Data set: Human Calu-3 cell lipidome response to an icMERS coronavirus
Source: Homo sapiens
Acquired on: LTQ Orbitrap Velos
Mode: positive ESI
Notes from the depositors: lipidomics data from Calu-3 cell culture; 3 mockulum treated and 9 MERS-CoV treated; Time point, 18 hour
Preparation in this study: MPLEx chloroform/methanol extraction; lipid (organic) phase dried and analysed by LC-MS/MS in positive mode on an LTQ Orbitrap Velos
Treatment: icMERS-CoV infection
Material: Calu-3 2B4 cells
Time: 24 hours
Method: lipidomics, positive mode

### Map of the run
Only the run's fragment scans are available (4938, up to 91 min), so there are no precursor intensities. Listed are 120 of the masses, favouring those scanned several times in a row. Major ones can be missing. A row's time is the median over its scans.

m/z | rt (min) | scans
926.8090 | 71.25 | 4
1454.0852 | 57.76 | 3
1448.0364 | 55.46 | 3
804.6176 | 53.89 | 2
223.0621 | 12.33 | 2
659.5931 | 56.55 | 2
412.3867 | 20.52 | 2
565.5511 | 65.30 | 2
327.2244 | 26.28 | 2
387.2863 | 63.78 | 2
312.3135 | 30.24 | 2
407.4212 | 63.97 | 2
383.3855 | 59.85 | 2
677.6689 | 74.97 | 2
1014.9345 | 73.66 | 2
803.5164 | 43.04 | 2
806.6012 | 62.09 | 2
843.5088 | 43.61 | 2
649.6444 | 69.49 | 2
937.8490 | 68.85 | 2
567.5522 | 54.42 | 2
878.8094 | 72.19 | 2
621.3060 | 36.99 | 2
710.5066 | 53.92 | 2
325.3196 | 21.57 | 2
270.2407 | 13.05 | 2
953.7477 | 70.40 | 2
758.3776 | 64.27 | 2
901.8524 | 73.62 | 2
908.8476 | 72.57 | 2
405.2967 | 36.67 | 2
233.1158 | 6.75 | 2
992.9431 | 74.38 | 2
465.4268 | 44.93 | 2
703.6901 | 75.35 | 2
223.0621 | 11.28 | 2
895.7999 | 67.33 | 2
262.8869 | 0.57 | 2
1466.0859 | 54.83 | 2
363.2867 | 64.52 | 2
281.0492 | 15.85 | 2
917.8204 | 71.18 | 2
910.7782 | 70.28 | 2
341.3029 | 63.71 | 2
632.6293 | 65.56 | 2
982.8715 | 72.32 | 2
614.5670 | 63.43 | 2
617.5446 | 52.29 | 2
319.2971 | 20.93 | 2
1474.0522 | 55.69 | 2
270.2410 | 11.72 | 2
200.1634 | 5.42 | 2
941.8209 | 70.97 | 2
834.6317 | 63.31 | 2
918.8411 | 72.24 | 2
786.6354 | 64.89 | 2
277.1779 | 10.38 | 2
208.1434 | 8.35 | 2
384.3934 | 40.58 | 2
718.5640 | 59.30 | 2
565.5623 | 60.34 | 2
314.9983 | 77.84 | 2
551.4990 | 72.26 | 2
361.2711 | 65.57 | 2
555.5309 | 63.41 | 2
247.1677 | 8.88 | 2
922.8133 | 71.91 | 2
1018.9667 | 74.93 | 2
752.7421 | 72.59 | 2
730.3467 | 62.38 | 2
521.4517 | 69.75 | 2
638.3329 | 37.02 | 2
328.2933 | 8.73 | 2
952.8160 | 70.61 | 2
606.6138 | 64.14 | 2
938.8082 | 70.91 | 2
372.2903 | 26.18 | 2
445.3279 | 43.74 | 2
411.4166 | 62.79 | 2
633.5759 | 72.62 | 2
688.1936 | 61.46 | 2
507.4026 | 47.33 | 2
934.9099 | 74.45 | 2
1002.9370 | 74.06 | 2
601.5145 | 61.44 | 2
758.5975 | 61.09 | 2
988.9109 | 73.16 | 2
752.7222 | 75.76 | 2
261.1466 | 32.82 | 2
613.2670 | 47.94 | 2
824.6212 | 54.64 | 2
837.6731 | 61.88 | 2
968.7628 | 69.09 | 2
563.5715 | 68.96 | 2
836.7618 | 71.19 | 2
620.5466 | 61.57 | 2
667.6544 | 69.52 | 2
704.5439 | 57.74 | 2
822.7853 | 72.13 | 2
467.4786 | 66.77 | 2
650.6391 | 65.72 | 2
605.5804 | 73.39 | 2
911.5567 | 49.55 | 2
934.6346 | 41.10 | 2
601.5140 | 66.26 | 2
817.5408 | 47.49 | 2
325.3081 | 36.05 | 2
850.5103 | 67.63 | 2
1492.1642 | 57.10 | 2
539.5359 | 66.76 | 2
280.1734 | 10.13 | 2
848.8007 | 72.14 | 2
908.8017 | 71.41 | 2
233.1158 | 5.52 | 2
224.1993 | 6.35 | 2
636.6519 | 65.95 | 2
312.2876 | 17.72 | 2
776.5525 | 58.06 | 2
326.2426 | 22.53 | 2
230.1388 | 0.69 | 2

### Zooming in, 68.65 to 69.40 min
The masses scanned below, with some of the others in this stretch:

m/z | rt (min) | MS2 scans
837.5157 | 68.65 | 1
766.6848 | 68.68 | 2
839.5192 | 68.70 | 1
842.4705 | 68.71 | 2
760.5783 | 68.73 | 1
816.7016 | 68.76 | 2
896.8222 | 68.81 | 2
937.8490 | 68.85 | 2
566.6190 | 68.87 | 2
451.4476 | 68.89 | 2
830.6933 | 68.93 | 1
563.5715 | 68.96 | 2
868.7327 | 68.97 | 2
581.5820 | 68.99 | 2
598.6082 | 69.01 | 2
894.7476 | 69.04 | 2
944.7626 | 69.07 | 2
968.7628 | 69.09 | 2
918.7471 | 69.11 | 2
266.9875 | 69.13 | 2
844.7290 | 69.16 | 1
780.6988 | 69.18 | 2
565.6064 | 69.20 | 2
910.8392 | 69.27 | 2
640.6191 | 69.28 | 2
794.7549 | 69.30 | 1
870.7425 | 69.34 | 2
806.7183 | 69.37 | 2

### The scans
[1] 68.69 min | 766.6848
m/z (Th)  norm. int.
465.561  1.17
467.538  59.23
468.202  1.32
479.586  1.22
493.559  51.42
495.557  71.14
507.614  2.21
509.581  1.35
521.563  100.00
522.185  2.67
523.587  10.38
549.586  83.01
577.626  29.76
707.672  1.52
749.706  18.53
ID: Ion formula C47H92NO6+; adduct and structure open. This scan alone may not settle the call.

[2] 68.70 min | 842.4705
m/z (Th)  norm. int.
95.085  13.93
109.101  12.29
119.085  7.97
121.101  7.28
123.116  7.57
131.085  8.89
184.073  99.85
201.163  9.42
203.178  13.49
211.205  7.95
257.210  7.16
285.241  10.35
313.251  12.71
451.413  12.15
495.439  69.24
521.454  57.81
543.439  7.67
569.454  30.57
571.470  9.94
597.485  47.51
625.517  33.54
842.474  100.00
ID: Fragments with one fitting formula: 131.085 C10H11+, 123.116 C9H15+, 121.101 C9H13+, 119.085 C9H11+, 109.101 C8H13+, 95.085 C7H11+.

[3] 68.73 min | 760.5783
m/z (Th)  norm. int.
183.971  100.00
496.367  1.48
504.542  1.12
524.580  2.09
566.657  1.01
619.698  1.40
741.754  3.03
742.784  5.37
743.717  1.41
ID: Tentative composition C42H83NO8P+. This scan alone may not settle the call.

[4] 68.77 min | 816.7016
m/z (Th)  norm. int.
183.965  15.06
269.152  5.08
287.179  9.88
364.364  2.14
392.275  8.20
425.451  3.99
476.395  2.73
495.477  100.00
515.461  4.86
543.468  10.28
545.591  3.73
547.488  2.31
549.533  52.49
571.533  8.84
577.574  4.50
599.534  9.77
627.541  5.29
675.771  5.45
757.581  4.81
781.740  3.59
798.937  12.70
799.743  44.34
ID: Tentative composition C51H94NO6+.

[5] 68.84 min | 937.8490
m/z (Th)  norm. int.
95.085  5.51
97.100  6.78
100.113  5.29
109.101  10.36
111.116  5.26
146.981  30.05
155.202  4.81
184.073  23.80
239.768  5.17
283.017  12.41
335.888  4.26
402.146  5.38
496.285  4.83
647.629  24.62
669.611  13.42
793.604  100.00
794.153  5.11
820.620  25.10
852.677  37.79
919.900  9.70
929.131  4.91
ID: Fragments with one fitting formula: 111.116 C8H15+, 109.101 C8H13+, 95.085 C7H11+.

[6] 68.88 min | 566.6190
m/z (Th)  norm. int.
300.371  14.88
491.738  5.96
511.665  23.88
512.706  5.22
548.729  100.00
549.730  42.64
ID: Reads as inorganic or metal-containing ion. (p = 0.80)

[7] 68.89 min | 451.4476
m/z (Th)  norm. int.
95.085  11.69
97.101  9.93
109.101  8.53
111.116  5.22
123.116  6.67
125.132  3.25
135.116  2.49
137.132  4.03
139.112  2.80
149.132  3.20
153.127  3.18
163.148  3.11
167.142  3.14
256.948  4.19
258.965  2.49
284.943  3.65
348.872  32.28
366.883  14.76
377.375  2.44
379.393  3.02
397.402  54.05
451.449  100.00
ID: Tentative composition C30H59O2+. This scan alone may not settle the call. (p = 0.83).
Chance of each structure for C30H58O2 [M+H]+:
- Cetyl myristoleate, CCCCC=CCCCCCCCC(=O)OCCCCCCCCCCCCCCCC: 0.07
- Lauryl oleate, CCCCCCCCC=CCCCCCCCC(=O)OCCCCCCCCCCCC: 0.04
- octyl (Z)-docos-13-enoate, CCCCCCCCC=CCCCCCCCCCCCC(=O)OCCCCCCCC: 0.03
- none of these: 0.86
Peak formulas, by exact mass:
- m/z 451.449 precursor
- m/z 397.402 C26H53O2+ (loss of C4H6)
- m/z 379.393 C26H51O+ (loss of C4H8O)
- m/z 377.375 C26H49O+ (loss of C4H10O)
- m/z 167.142 C11H19O+
- m/z 163.148 C12H19+
- m/z 153.127 C10H17O+
- m/z 149.132 C11H17+
- m/z 139.112 C9H15O+
- m/z 137.132 C10H17+
- m/z 135.116 C10H15+
- m/z 125.132 C9H17+
- m/z 123.116 C9H15+
- m/z 111.116 C8H15+
- m/z 109.101 C8H13+
- m/z 97.101 C7H13+
- m/z 95.085 C7H11+

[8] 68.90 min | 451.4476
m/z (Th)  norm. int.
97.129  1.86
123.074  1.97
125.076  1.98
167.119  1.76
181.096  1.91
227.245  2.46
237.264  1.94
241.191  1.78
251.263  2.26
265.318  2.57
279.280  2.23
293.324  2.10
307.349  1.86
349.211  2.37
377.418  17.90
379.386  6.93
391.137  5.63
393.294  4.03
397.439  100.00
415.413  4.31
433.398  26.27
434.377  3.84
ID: Tentative composition C30H59O2+. (p = 0.84).
Chance of each structure for C30H58O2 [M+H]+:
- Cetyl myristoleate, CCCCC=CCCCCCCCC(=O)OCCCCCCCCCCCCCCCC: 0.10
- Lauryl oleate, CCCCCCCCC=CCCCCCCCC(=O)OCCCCCCCCCCCC: 0.05
- octyl (Z)-docos-13-enoate, CCCCCCCCC=CCCCCCCCCCCCC(=O)OCCCCCCCC: 0.05
- 6-methylheptyl (Z)-docos-13-enoate, CCCCCCCCC=CCCCCCCCCCCCC(=O)OCCCCCC(C)C: 0.03
- none of these: 0.77
Peak formulas, by exact mass:
- m/z 397.439 C27H57O+ (loss of C3H2O)

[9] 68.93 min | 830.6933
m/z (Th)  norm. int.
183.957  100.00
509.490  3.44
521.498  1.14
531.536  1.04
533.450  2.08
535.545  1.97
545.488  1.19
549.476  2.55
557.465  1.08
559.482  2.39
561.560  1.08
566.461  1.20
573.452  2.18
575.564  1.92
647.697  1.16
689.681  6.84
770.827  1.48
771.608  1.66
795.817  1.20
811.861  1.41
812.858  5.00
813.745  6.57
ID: Tentative composition C48H97NO7P+. This scan alone may not settle the call.

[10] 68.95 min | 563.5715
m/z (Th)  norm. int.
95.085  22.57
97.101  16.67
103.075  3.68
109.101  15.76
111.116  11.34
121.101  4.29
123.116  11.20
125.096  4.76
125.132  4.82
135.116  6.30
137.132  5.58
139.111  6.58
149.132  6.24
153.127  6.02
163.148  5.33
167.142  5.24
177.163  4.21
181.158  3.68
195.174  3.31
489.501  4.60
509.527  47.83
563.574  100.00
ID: Tentative composition C38H75O2+. This scan alone may not settle the call. (p = 0.74).
Peak formulas, by exact mass:
- m/z 563.574 precursor
- m/z 509.527 C34H69O2+ (loss of C4H6)
- m/z 489.501 C34H65O+ (loss of C4H10O)
- m/z 195.174 C13H23O+
- m/z 181.158 C12H21O+
- m/z 177.163 C13H21+
- m/z 167.142 C11H19O+
- m/z 163.148 C12H19+
- m/z 153.127 C10H17O+
- m/z 149.132 C11H17+
- m/z 139.111 C9H15O+
- m/z 137.132 C10H17+
- m/z 135.116 C10H15+
- m/z 125.132 C9H17+
- m/z 125.096 C8H13O+
- m/z 123.116 C9H15+
- m/z 121.101 C9H13+
- m/z 111.116 C8H15+
- m/z 109.101 C8H13+
- m/z 103.075 C5H11O2+
- m/z 97.101 C7H13+
- m/z 95.085 C7H11+

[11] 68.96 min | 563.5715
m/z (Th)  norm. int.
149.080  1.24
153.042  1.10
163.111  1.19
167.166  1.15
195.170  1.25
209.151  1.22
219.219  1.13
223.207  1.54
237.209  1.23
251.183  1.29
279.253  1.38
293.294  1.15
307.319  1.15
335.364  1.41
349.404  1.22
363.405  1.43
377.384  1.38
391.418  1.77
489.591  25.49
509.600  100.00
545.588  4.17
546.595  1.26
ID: Reads as inorganic or metal-containing ion. This scan alone may not settle the call. (p = 0.78)

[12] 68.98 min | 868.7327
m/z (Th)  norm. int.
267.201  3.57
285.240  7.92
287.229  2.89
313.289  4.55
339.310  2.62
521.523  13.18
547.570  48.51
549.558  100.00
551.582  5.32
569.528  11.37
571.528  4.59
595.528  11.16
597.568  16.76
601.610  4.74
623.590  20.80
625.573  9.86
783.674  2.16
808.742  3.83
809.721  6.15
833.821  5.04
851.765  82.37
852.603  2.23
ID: Tentative composition C55H98NO6+.

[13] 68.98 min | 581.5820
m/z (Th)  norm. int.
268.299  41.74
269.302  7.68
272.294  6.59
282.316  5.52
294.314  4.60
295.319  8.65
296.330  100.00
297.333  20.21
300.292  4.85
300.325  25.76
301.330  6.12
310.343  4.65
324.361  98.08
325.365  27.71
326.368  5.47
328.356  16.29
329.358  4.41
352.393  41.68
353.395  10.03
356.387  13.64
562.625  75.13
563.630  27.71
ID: Tentative composition C38H77O3+. Another ion of the same compound would help confirm this.

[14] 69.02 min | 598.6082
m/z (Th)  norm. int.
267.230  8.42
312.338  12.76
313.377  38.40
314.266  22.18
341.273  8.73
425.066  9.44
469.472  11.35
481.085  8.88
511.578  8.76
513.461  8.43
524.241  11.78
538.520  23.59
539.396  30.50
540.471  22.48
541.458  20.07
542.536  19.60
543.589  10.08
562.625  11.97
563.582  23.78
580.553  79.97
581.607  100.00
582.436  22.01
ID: Tentative composition C38H80NO3+. This scan alone may not settle the call.

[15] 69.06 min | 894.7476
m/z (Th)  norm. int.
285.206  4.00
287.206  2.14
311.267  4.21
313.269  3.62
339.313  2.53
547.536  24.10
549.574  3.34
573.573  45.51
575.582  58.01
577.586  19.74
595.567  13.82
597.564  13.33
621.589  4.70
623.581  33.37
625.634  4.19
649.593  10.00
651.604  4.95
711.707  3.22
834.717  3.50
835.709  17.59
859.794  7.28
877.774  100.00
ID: Tentative composition C57H100NO6+.

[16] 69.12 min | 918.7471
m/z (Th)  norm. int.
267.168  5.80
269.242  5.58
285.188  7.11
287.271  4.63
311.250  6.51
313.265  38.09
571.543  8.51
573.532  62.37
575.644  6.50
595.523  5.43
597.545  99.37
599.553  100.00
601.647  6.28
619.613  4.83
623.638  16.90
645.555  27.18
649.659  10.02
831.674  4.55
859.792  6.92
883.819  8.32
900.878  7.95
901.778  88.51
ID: Tentative composition C59H100NO6+. (p = 0.90). Likely class: Glycerolipids.
Peak formulas, by exact mass:
- m/z 619.613 C45H79+
- m/z 599.553 C44H71+
- m/z 597.545 C37H73O5+
- m/z 595.523 C44H67+
- m/z 571.543 C39H71O2+
- m/z 287.271 C21H35+

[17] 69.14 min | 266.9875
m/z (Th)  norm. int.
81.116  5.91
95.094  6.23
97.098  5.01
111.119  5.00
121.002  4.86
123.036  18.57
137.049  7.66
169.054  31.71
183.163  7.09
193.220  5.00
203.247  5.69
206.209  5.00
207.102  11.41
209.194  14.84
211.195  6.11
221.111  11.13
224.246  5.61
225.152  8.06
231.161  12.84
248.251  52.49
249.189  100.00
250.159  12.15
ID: Reads as inorganic or metal-containing ion. This scan alone may not settle the call. (p = 0.78)

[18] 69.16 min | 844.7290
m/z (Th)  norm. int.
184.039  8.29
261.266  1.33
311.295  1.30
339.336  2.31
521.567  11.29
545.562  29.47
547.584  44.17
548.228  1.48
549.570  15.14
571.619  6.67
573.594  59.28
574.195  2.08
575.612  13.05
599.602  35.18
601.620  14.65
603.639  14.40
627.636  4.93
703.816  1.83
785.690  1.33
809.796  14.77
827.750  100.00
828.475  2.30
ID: Tentative composition C53H98NO6+. This scan alone may not settle the call.

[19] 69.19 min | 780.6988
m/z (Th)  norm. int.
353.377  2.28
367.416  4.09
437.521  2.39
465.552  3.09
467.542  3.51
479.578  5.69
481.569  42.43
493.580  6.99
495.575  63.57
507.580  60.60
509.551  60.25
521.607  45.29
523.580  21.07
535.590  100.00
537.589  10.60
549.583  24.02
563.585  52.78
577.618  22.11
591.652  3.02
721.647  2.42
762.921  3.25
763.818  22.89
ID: Ion formula C48H94NO6+; adduct and structure open. This scan alone may not settle the call.

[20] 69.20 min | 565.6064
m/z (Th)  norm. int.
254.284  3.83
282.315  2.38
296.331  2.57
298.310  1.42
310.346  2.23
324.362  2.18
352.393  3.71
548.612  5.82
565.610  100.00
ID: Ion formula C38H78NO+; adduct and structure open. The selected precursor is its M+1 isotope peak. (p = 0.96)

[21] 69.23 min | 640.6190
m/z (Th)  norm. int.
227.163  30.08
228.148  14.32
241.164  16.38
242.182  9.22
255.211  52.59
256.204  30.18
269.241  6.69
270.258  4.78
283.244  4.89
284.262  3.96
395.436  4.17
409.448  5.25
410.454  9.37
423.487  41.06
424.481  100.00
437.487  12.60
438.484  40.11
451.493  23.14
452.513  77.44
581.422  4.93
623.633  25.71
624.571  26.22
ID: Tentative composition C40H82NO4+.

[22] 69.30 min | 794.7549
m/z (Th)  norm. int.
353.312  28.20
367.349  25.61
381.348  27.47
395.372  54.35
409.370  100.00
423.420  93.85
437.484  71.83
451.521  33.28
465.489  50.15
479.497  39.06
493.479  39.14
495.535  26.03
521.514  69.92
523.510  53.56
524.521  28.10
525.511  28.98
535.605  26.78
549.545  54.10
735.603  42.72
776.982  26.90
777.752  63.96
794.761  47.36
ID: Tentative composition C50H100NO5+.

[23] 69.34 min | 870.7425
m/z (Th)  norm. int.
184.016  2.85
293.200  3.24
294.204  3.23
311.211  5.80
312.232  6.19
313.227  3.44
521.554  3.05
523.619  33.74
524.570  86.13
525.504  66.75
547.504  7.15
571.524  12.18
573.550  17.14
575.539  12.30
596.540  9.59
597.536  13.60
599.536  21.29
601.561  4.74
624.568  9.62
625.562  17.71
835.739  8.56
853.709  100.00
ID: Tentative composition C55H98NO6+. The selected precursor is its M+2 isotope peak.

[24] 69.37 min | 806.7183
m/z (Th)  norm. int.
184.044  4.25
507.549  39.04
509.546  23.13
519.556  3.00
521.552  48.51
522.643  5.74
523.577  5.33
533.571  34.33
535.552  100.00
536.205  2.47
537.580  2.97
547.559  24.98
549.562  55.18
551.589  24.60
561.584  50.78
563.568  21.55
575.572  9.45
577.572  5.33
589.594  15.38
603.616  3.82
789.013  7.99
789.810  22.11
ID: Ion formula C50H96NO6+; adduct and structure open. This scan alone may not settle the call.

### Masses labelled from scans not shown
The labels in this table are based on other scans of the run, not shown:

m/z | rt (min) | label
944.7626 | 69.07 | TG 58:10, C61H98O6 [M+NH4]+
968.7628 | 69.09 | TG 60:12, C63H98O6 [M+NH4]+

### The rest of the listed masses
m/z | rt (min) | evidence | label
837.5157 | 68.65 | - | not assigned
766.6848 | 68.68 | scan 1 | probably C47H92NO6+
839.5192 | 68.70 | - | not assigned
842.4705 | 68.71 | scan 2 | not assigned
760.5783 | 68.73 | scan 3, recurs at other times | tentatively C42H83NO8P+ (perhaps background, or a peak's tail)
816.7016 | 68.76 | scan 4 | tentatively C51H94NO6+
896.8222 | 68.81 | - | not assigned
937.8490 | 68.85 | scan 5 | not assigned
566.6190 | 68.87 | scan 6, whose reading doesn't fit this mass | not assigned
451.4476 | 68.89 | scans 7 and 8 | tentatively C30H59O2+
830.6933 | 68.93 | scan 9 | tentatively C48H97NO7P+
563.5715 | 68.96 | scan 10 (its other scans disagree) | tentatively C38H75O2+
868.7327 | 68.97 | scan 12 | tentatively C55H98NO6+
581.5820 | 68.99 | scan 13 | tentatively C38H77O3+
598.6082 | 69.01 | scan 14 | tentatively C38H80NO3+
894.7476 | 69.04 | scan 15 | tentatively C57H100NO6+
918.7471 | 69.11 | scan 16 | tentatively C59H100NO6+
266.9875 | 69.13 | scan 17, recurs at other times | probably an inorganic or metal-containing ion (perhaps background, or a peak's tail)
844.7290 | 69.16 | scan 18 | tentatively C53H98NO6+
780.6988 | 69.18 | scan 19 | probably C48H94NO6+
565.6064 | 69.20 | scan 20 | perhaps an isotope peak of C38H78NO+
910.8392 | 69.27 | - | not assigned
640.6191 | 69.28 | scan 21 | tentatively C40H82NO4+
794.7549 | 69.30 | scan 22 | tentatively C50H100NO5+
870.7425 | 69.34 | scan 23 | perhaps an isotope peak of C55H98NO6+
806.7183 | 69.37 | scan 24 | probably C50H96NO6+